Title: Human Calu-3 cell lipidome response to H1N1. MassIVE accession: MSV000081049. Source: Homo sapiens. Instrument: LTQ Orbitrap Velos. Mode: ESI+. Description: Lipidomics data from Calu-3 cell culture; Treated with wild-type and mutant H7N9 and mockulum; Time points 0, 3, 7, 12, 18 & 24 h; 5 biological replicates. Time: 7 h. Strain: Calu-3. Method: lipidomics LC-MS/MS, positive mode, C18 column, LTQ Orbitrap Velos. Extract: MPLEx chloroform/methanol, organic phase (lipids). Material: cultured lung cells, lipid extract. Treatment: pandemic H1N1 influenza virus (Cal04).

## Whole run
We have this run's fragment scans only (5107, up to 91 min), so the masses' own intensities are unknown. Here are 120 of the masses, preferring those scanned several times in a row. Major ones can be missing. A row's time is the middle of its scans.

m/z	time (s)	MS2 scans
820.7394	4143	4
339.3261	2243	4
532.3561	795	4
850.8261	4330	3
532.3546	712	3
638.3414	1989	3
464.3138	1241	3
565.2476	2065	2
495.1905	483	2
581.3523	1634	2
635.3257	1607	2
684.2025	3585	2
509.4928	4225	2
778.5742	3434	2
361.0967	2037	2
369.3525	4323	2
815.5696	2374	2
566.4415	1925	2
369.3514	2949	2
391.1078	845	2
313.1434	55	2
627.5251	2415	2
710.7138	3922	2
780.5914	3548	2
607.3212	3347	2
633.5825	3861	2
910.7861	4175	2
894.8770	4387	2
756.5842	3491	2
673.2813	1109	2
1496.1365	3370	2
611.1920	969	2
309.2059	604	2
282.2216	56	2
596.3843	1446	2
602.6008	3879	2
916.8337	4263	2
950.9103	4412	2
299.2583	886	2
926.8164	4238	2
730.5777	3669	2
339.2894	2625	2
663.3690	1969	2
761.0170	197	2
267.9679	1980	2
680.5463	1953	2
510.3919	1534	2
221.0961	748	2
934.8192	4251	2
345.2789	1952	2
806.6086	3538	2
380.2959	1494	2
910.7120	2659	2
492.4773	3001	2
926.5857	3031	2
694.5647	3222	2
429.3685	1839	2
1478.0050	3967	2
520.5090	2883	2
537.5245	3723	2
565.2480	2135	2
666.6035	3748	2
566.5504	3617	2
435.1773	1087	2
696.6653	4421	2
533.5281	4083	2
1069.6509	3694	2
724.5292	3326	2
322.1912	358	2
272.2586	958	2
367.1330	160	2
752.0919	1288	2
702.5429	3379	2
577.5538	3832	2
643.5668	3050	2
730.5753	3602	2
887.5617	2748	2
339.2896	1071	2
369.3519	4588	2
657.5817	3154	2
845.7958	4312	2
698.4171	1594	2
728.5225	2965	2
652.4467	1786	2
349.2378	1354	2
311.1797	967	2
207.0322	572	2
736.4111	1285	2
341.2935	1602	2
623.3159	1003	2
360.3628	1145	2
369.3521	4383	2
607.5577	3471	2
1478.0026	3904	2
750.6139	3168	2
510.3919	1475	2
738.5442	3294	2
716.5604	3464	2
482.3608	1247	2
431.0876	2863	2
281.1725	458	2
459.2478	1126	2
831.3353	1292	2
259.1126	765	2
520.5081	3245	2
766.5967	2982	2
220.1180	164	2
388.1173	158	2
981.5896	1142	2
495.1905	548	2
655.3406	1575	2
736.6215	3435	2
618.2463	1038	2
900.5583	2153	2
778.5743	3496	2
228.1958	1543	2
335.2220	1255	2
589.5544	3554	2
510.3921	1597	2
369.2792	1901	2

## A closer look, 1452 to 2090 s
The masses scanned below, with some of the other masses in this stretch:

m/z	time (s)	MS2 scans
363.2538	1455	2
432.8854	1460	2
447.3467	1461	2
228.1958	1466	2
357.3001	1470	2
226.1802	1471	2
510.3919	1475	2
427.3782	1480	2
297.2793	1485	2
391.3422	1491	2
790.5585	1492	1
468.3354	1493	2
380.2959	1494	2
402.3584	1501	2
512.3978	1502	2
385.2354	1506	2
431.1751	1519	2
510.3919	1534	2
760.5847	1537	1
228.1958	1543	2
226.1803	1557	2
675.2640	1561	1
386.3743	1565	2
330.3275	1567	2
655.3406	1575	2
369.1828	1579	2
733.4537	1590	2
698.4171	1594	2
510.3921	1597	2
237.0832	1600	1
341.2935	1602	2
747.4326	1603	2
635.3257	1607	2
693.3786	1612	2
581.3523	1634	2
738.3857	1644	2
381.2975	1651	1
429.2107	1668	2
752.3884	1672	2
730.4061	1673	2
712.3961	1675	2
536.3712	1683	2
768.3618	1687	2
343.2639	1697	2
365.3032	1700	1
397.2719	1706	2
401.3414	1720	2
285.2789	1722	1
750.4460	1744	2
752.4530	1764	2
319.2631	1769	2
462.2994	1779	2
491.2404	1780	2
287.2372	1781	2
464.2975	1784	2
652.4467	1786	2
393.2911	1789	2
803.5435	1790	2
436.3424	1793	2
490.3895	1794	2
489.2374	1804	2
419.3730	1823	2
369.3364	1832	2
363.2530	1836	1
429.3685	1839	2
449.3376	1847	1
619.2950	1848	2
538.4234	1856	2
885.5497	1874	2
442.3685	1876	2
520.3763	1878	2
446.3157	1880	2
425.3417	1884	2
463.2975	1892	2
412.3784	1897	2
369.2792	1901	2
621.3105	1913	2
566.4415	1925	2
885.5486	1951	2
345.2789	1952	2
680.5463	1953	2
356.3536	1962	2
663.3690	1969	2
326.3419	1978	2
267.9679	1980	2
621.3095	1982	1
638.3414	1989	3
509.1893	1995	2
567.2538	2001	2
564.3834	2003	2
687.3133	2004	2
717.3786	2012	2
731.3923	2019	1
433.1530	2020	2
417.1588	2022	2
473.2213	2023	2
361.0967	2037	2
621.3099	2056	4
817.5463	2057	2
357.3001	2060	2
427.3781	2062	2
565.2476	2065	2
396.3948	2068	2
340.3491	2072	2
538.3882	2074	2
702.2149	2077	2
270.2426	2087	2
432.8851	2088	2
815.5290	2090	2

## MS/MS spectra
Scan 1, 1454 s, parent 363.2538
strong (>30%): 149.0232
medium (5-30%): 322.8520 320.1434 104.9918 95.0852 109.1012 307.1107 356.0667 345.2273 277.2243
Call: Fragments with one fitting formula: 109.1012 C8H13+, 95.0852 C7H11+. Tentative formulas, best first: C22H35O4+ 0.16. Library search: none.

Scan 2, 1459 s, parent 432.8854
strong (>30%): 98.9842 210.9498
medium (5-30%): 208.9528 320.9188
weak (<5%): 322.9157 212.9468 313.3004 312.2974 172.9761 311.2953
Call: Likely inorganic or metal-containing ion.

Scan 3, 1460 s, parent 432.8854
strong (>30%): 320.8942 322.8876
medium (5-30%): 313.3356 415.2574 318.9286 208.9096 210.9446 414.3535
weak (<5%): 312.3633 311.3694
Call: Likely inorganic or metal-containing ion. A better scan would help confirm this.

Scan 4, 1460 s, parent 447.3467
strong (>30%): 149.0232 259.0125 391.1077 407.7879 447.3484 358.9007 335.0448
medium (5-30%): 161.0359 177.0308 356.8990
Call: Tentatively Didecyl phthalate, CCCCCCCCCCOC(=O)c1ccccc1C(=O)OCCCCCCCCCC or a related isomer (C28H46O4, [M+H]+).

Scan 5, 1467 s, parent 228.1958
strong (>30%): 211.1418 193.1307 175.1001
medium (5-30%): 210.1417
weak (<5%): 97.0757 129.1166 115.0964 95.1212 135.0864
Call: Composition C13H26NO2+; not identified further. A better scan would help confirm this. Some main peaks are unassigned, so the spectrum may be mixed.

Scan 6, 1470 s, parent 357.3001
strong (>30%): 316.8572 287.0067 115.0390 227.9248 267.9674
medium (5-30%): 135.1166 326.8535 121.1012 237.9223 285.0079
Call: C21H41O4+; most likely C21H40O4 as [M+H]+. No structure assigned.

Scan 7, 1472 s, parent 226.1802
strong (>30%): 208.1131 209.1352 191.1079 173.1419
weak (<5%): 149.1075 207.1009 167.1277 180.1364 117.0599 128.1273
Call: Ion formula probably C13H24NO2+. A better scan would help confirm this. Some main peaks are unassigned, so the spectrum may be mixed.

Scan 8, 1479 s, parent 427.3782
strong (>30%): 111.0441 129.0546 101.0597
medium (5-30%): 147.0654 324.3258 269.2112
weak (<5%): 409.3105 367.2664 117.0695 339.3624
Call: C26H51O4+; most likely C26H50O4 as [M+H]+. No structure assigned. Class: Fatty Acyls.
Peak assignments:
- m/z 101.0597 C5H9O2+
- m/z 111.0441 C6H7O2+
- m/z 129.0546 C6H9O3+
- m/z 147.0654 C6H11O4+
- m/z 269.2112 C16H29O3+ loss of C10H22O
Possible structures for C26H50O4 [M+H]+ (probability):
- 21% bis(8-methylnonyl) hexanedioate, CC(C)CCCCCCCOC(=O)CCCCC(=O)OCCCCCCCC(C)C
- 8% didecyl hexanedioate, CCCCCCCCCCOC(=O)CCCCC(=O)OCCCCCCCCCC
- 3% bis(5-methyl-2-propan-2-ylhexyl) hexanedioate, CC(C)CCC(COC(=O)CCCCC(=O)OCC(CCC(C)C)C(C)C)C(C)C
- 68% not listed

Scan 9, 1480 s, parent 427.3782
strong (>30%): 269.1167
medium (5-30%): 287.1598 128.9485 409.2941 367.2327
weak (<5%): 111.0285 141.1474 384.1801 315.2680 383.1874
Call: Composition C26H51O4+; not identified further. A better scan would help confirm this. Some main peaks are unassigned, so the spectrum may be mixed.

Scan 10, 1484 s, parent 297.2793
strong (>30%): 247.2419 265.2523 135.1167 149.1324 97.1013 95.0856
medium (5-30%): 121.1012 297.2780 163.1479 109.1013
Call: C19H37O2+; most likely C19H36O2 as [M+H]+. No structure assigned. Class: Fatty Acyls.
Peak assignments:
- m/z 95.0856 C7H11+
- m/z 97.1013 C7H13+
- m/z 109.1013 C8H13+ loss of C11H24O2
- m/z 121.1012 C9H13+
- m/z 135.1167 C10H15+
- m/z 149.1324 C11H17+
- m/z 163.1479 C12H19+
- m/z 247.2419 C18H31+
- m/z 265.2523 C18H33O+ loss of CH4O
- m/z 297.2780 C19H37O2+ precursor

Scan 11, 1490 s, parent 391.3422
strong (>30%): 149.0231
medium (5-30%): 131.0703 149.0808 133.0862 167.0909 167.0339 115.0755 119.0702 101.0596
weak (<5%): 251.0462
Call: C22H47O5+; most likely C22H46O5 as [M+H]+. No structure assigned.

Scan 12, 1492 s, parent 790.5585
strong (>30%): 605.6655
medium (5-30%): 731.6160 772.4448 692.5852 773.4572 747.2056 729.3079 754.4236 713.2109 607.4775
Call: Ion formula probably C42H81NO10P+. Some main peaks are unassigned, so the spectrum may be mixed.

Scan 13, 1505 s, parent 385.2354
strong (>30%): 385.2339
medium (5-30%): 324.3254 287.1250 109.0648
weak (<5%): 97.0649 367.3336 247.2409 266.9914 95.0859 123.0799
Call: Ion formula probably C22H34NaO4+. Class: Benzene and substituted derivatives. This ion alone may not settle the call.
Peak assignments:
- m/z 95.0859 C7H11+
- m/z 97.0649 C6H9O+
- m/z 109.0648 C7H9O+
- m/z 123.0799 C8H11O+
- m/z 247.2409 C18H31+ loss of C4H3NaO4
- m/z 287.1250 C15H20NaO4+ loss of C7H14
- m/z 385.2339 C22H34NaO4+ precursor

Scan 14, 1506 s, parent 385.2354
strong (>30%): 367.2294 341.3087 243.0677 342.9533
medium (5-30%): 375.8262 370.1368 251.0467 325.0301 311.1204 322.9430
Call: Composition C22H34NaO4+; not identified further. A better scan would help confirm this.

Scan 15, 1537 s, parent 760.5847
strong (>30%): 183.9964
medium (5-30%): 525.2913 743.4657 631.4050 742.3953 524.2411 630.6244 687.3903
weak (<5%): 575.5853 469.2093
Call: Ion formula probably C42H83NO8P+. A better scan would help confirm this.

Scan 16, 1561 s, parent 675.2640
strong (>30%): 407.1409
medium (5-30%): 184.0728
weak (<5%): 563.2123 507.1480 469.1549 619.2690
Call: Tentative formulas, best first: C34H43O14+ 0.76. The first would be C34H42O14 as [M+H]+. Under C34H43O14+: assigned ions: 563.2123 C28H35O12+, 407.1409 C13H27O14+. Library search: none.

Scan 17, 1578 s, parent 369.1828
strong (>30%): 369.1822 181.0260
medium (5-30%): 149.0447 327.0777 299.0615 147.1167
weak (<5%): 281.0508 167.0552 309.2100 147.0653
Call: Fragments with one fitting formula: 147.1167 C11H15+. Tentative formulas, best first: C19H30O5P+ 0.44. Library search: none.

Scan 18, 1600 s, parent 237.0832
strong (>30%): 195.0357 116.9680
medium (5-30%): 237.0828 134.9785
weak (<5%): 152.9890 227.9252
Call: Likely inorganic or metal-containing ion.

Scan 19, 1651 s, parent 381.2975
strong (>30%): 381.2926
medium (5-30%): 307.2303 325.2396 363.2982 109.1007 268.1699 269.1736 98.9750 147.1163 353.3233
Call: Fragments with one fitting formula: 147.1163 C11H15+, 109.1007 C8H13+. Formula: undetermined. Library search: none.

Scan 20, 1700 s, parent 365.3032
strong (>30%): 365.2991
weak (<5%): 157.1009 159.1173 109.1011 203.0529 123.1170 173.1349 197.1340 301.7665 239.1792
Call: Fragments with one fitting formula: 159.1173 C12H15+, 157.1009 C12H13+, 123.1170 C9H15+, 109.1011 C8H13+. Formula: undetermined. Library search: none.

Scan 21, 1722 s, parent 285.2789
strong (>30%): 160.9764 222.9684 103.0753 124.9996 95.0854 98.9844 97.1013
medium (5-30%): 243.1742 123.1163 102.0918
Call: Ion formula probably C18H37O2+.

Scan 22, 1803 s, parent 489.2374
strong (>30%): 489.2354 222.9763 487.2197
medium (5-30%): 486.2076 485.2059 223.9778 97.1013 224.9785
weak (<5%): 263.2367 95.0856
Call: Fragments with one fitting formula: 97.1013 C7H13+, 95.0856 C7H11+. Formula: undetermined. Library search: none.

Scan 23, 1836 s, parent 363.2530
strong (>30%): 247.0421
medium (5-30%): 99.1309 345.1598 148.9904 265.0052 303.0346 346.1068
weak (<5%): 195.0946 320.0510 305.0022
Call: Composition C22H35O4+; not identified further. A better scan would help confirm this. Some main peaks are unassigned, so the spectrum may be mixed.

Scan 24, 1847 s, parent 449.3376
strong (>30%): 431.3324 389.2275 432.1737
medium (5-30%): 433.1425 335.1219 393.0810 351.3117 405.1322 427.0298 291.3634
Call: Ion formula probably C26H45N2O4+.

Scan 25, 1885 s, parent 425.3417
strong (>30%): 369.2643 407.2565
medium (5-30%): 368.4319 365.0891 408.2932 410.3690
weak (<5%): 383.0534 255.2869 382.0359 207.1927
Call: Ion formula probably C29H45O2+. This ion alone may not settle the call. Some main peaks are unassigned, so the spectrum may be mixed.

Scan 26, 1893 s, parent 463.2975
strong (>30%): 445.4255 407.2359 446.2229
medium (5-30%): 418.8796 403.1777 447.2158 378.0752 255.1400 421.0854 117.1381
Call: Precursor loses C4H8 to 407.2359. Fragments with one fitting formula: 117.1381 C6H17N2+. Formula: undetermined. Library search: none.

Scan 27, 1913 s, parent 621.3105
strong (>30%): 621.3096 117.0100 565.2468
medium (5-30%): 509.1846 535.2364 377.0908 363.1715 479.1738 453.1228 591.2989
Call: Precursor loses CH2O to 591.2989, C4H8 to 565.2468. Tentative formulas, best first: C33H51O7P2+ 0.23. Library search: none.

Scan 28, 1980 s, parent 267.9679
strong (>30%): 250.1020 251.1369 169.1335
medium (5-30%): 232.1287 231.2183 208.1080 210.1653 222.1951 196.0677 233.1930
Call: Likely inorganic or metal-containing ion. A better scan would help confirm this.

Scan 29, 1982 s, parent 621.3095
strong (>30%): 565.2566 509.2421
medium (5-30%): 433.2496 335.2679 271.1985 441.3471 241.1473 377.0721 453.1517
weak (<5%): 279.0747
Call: Composition C33H51O7P2+; not identified further. A better scan would help confirm this.

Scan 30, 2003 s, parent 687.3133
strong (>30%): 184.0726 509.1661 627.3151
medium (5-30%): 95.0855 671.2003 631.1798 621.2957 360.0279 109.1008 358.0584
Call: Fragments with one fitting formula: 109.1008 C8H13+, 95.0855 C7H11+. Formula: undetermined. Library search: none.

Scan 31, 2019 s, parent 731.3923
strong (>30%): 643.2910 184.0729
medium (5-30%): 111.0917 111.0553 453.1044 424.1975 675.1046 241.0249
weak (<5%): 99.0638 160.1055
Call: Fragments with one fitting formula: 111.0917 C6H11N2+, 111.0553 C5H7N2O+. Formula: undetermined. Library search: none.

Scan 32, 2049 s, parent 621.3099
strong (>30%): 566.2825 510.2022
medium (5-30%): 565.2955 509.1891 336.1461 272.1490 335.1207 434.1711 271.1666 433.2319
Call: Composition C33H51O7P2+; not identified further. A better scan would help confirm this.

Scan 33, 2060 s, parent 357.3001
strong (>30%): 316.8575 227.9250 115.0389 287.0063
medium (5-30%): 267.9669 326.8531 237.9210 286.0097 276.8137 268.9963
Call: Ion formula probably C21H41O4+. Some main peaks are unassigned, so the spectrum may be mixed.

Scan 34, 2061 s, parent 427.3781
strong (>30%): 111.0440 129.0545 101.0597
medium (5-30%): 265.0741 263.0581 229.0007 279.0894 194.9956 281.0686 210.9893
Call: Fragments with one fitting formula: 129.0545 C6H9O3+, 111.0440 C6H7O2+, 101.0597 C5H9O2+. Tentative formulas, best first: C26H51O4+ 0.23. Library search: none.

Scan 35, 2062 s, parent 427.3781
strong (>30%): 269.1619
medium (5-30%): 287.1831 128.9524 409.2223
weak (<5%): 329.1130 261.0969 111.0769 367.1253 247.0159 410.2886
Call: Composition C26H51O4+; not identified further. A better scan would help confirm this. Some main peaks are unassigned, so the spectrum may be mixed.

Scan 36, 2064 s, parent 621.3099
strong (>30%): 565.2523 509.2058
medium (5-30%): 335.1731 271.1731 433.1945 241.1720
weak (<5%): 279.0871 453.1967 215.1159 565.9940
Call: Composition C33H51O7P2+; not identified further. A better scan would help confirm this.

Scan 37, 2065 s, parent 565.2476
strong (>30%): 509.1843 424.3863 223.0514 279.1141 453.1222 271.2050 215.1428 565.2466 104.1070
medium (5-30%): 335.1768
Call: Ion formula probably C29H43O7P2+.
Peak assignments:
- m/z 215.1428 C15H19O+
- m/z 223.0514 C11H12O3P+
- m/z 271.2050 C19H27O+
- m/z 279.1141 C15H20O3P+
- m/z 335.1768 C19H28O3P+
- m/z 453.1222 C21H27O7P2+ loss of C8H16
- m/z 509.1843 C25H35O7P2+ loss of C4H8
- m/z 565.2466 C29H43O7P2+ precursor

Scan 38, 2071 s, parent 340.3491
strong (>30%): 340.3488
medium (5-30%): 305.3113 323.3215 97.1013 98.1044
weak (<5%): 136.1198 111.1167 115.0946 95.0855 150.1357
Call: Precursor loses NH3 to 323.3215, H2O + NH3 to 305.3113. Fragments with one fitting formula: 111.1167 C8H15+, 97.1013 C7H13+, 95.0855 C7H11+. Formula: undetermined. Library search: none.

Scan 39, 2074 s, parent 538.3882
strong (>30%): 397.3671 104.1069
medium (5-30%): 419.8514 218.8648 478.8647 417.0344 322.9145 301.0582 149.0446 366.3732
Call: Composition C27H57NO7P+; not identified further. Class: Glycerophospholipids.
Peak assignments:
- m/z 104.1069 C5H14NO+
- m/z 366.3732 C24H48NO+ loss of C3H9O6P
- m/z 397.3671 C25H49O3+ loss of C2H8NO4P

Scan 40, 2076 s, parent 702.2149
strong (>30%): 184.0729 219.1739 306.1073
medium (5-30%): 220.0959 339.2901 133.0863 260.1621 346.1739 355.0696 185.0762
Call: Tentative formulas, best first: C35H40BrF3N3O4+ 0.84. The first would be C35H39BrF3N3O4 as [M+H]+. Under C35H40BrF3N3O4+: fragments: 260.1621 C14H21F3N+, 220.0959 C12H14NO3+, 219.1739 C15H23O+. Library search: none.

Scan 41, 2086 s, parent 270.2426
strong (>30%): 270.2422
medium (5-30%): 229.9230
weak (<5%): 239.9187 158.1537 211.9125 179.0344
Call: Ion formula probably C16H32NO2+. A better scan would help confirm this.

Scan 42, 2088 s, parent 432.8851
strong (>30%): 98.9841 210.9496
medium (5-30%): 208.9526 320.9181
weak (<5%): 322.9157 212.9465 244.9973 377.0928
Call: Likely inorganic or metal-containing ion.

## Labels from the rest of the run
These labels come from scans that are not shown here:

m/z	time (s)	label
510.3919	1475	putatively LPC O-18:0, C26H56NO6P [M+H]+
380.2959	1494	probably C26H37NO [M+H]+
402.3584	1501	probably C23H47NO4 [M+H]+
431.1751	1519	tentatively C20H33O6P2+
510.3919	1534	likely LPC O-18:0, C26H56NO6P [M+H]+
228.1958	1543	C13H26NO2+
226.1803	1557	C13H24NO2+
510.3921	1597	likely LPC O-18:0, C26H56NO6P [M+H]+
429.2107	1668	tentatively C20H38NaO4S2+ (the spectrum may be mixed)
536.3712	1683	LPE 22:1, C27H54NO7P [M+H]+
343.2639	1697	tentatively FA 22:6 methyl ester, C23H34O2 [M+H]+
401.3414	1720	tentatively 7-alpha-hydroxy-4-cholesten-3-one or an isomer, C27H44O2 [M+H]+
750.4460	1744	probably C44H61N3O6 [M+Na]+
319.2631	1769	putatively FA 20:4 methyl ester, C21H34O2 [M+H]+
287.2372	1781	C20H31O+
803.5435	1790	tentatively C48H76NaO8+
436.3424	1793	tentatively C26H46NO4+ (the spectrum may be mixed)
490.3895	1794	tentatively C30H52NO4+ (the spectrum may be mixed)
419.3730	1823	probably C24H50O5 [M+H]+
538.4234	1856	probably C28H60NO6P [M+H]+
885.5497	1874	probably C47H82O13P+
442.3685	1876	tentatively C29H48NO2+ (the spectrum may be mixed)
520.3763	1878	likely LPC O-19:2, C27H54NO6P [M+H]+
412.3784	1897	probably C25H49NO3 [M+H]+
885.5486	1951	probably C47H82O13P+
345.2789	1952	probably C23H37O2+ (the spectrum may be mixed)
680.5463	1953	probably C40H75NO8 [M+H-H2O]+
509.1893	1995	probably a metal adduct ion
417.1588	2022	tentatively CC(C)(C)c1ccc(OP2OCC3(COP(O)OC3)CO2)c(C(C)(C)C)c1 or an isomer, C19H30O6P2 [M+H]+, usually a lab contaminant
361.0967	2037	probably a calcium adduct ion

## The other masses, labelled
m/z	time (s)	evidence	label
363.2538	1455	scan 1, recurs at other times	unlabelled (perhaps background, or a peak's tail)
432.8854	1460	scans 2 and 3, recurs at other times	probably an inorganic or metal-containing ion (perhaps background, or a peak's tail)
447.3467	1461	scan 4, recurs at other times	tentatively Didecyl phthalate or an isomer, C28H46O4 [M+H]+, usually a lab contaminant (perhaps background, or a peak's tail)
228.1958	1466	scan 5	probably C13H26NO2+ (the spectrum may be mixed)
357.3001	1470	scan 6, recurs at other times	probably C21H40O4 [M+H]+ (perhaps background, or a peak's tail)
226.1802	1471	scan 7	tentatively C13H24NO2+ (the spectrum may be mixed)
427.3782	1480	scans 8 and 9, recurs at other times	probably C26H50O4 [M+H]+ (perhaps background, or a peak's tail)
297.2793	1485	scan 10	probably C19H36O2 [M+H]+
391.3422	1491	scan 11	probably C22H46O5 [M+H]+
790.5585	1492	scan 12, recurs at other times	tentatively C42H81NO10P+ (the spectrum may be mixed) (perhaps background, or a peak's tail)
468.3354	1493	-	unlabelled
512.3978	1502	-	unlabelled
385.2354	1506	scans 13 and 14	tentatively C22H34NaO4+
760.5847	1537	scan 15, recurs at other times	tentatively C42H83NO8P+ (perhaps background, or a peak's tail)
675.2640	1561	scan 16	unlabelled
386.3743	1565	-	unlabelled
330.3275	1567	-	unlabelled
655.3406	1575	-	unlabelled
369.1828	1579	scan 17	unlabelled
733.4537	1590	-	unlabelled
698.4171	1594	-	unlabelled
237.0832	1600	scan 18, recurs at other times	probably an inorganic or metal-containing ion (perhaps background, or a peak's tail)
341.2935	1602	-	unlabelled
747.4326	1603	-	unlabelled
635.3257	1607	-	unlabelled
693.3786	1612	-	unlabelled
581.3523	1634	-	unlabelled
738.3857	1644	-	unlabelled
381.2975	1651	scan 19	unlabelled
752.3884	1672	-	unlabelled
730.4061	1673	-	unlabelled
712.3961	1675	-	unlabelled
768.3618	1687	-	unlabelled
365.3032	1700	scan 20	unlabelled
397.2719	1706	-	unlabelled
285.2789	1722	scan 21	tentatively C18H37O2+
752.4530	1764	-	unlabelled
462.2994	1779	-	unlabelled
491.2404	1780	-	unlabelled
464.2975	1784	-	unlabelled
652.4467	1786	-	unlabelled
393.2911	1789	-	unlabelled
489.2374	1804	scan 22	unlabelled
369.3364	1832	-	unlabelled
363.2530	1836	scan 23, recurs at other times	probably C22H35O4+ (the spectrum may be mixed) (perhaps background, or a peak's tail)
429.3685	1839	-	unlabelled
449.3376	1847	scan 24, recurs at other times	tentatively C26H45N2O4+ (perhaps background, or a peak's tail)
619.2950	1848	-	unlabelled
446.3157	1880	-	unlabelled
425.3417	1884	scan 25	tentatively C29H45O2+ (the spectrum may be mixed)
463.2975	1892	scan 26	unlabelled
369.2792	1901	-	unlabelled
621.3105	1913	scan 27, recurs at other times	unlabelled (perhaps background, or a peak's tail)
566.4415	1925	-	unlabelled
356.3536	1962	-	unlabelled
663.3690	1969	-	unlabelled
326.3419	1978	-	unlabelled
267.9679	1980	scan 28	probably an inorganic or metal-containing ion
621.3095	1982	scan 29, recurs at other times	probably C33H51O7P2+ (perhaps background, or a peak's tail)
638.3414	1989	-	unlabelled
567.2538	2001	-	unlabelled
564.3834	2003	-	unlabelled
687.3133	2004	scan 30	unlabelled
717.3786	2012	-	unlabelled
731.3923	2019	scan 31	unlabelled
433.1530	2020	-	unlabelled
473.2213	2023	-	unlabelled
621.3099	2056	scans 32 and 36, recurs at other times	probably C33H51O7P2+ (perhaps background, or a peak's tail)
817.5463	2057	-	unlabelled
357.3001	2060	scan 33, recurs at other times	tentatively C21H41O4+ (the spectrum may be mixed) (perhaps background, or a peak's tail)
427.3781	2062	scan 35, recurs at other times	probably C26H51O4+ (the spectrum may be mixed) (perhaps background, or a peak's tail)
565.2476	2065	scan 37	tentatively C29H43O7P2+
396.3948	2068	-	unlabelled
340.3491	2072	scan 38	unlabelled
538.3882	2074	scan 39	C27H57NO7P+
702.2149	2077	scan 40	unlabelled
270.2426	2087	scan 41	tentatively C16H32NO2+
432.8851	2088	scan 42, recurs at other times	probably an inorganic or metal-containing ion (perhaps background, or a peak's tail)
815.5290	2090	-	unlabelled